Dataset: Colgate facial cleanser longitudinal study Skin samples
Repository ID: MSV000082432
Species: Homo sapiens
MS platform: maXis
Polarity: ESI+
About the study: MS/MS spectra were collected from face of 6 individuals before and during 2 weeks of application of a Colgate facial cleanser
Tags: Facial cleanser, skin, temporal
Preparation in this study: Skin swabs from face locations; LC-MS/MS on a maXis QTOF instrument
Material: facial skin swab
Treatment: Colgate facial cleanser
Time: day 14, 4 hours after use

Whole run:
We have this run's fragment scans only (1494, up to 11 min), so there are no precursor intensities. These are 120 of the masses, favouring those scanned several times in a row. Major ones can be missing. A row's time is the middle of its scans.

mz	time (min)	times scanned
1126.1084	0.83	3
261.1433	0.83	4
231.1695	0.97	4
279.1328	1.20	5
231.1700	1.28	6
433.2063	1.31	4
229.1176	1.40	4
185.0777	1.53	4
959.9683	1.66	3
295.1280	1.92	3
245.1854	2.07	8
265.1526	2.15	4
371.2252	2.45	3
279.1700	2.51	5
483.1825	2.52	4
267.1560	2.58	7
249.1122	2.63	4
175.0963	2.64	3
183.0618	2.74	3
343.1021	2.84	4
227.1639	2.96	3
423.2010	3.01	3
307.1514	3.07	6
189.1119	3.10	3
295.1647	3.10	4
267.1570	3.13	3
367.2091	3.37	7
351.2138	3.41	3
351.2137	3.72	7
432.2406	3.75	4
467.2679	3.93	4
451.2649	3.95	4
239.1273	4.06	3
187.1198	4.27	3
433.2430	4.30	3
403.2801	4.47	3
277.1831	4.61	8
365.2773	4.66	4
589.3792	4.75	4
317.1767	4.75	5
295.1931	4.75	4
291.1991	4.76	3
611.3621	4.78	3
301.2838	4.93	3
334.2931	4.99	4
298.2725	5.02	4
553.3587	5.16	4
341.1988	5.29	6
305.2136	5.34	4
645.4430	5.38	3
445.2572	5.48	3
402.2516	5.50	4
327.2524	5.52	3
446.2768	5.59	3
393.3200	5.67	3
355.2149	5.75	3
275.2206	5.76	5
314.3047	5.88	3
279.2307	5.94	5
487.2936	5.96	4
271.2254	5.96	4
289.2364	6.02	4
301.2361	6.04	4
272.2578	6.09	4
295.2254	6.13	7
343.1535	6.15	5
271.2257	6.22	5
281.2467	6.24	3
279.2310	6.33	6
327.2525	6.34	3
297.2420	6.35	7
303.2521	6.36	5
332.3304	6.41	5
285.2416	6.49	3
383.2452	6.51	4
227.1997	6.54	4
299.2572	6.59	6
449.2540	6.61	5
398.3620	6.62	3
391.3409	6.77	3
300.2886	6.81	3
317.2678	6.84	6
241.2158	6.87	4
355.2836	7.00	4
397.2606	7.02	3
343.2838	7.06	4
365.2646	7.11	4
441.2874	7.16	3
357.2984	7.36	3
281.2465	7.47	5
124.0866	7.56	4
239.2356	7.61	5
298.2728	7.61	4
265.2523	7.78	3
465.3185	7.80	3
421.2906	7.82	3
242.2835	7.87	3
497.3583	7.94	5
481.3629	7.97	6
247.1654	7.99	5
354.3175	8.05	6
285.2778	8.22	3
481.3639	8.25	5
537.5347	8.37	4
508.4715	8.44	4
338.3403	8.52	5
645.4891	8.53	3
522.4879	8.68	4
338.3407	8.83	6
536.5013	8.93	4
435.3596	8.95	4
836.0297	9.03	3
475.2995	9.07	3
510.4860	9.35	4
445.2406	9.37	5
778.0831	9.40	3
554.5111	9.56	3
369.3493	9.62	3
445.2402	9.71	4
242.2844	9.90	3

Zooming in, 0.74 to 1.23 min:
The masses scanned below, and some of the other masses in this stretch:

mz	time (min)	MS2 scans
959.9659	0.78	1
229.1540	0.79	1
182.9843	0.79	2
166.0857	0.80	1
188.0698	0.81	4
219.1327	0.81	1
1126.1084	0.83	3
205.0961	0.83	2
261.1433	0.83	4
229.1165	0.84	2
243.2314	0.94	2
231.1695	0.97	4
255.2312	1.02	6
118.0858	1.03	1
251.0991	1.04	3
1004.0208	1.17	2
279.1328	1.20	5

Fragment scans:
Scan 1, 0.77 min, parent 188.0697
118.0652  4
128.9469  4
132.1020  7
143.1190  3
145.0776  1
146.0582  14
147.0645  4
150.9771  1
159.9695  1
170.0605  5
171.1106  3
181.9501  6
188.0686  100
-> Composition C11H10NO2+; not identified further.

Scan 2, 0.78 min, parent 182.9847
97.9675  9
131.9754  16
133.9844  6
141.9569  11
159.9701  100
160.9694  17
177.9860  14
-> Reads as inorganic or metal-containing ion. Estimated probability 0.80.

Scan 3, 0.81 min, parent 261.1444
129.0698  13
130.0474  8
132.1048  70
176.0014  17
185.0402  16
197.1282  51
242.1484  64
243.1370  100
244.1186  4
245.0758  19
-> Mass differences fit CH2O2 + H2O to 197.1282. No confident formula. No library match.

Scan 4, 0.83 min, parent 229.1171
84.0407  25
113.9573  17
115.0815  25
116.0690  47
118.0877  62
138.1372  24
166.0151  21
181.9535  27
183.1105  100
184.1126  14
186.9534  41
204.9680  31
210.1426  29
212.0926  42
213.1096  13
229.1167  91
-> Tentative composition C10H17N2O4+.

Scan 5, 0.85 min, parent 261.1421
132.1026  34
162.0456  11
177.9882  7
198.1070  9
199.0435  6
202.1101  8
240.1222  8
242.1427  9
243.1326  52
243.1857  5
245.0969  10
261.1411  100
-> Mass differences fit H2O to 243.1326. Candidate ion formulas, none certain: C11H21N2O5+, score 0.68. Top candidate: [M+H]+ of C11H20N2O5. If C11H21N2O5+: assigned product ions: 243.1326 C11H19N2O4+, 132.1026 C6H14NO2+. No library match.

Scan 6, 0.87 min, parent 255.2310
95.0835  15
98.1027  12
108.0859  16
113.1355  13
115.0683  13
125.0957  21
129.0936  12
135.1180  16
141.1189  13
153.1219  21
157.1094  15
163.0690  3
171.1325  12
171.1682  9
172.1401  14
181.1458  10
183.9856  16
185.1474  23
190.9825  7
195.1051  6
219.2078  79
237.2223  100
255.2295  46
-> C16H31O2+; most likely C16H30O2 as [M+H]+. No structure assigned.

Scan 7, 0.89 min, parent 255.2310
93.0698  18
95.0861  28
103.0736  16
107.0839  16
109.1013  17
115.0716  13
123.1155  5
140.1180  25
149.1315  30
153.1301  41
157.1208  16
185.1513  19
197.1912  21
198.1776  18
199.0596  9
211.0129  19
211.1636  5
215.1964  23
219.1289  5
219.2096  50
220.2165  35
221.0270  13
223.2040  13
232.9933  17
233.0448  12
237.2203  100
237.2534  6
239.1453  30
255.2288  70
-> Mass differences fit H2O to 237.2203, CH4O to 223.2040, 2 H2O to 219.2096. Low-mass fragments fit 109.1013 C8H13+, 95.0861 C7H11+. No confident formula. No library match.

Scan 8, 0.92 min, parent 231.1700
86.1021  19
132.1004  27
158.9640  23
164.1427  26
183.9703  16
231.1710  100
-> Tentative composition C11H23N2O3+. This scan alone may not settle the call.

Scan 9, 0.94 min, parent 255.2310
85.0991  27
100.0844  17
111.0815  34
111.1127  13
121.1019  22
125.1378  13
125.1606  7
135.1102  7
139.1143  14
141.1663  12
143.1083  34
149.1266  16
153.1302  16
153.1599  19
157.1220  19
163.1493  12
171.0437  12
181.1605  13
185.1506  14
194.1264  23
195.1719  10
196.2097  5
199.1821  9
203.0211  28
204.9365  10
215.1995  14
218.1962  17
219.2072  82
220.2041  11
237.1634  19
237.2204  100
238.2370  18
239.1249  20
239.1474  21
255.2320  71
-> C16H31O2+; most likely C16H30O2 as [M+H]+. No structure assigned.

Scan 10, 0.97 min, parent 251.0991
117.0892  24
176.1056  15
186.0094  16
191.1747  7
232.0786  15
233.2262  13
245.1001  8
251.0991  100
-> Tentative composition C10H16N2NaO4+. Another ion of the same compound would help confirm this.

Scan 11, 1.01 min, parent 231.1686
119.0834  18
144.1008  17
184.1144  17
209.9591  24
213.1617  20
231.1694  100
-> Tentative composition C11H23N2O3+. This scan alone may not settle the call.

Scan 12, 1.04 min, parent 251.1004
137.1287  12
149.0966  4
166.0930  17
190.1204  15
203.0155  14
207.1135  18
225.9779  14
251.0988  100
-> Tentative composition C10H16N2NaO4+. Another ion of the same compound would help confirm this.

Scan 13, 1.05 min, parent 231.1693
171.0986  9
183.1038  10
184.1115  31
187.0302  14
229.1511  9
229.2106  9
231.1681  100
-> Composition C11H23N2O3+; not identified further. This scan alone may not settle the call.

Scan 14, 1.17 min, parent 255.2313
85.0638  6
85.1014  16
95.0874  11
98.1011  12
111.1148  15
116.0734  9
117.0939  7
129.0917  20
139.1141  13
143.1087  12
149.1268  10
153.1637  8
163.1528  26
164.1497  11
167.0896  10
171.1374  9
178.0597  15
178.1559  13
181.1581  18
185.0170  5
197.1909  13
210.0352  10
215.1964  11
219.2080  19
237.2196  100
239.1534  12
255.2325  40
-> C16H31O2+; most likely C16H30O2 as [M+H]+. No structure assigned.

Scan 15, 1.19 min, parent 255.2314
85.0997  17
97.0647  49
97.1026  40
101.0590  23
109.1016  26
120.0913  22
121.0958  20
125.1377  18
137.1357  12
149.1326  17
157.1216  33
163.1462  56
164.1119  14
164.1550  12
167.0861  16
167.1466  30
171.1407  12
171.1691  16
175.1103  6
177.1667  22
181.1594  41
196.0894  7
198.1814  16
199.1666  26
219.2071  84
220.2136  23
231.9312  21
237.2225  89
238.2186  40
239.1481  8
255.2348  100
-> Low-mass fragments fit 109.1016 C8H13+. No confident formula. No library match.

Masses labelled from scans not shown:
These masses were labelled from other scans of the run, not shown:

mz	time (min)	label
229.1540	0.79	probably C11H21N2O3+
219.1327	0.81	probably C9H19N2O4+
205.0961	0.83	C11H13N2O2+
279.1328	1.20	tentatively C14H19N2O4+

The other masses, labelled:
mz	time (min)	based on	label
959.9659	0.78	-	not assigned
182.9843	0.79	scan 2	probably an inorganic or metal-containing ion
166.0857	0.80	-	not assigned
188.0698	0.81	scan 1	probably C11H10NO2+
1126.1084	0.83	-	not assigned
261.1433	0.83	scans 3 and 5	not assigned
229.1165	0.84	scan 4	tentatively C10H17N2O4+
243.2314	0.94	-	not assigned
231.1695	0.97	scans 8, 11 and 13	tentatively C11H23N2O3+
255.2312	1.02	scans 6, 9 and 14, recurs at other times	probably C16H30O2 [M+H]+ (perhaps background, or a peak's tail)
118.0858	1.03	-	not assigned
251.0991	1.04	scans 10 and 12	tentatively C10H16N2NaO4+
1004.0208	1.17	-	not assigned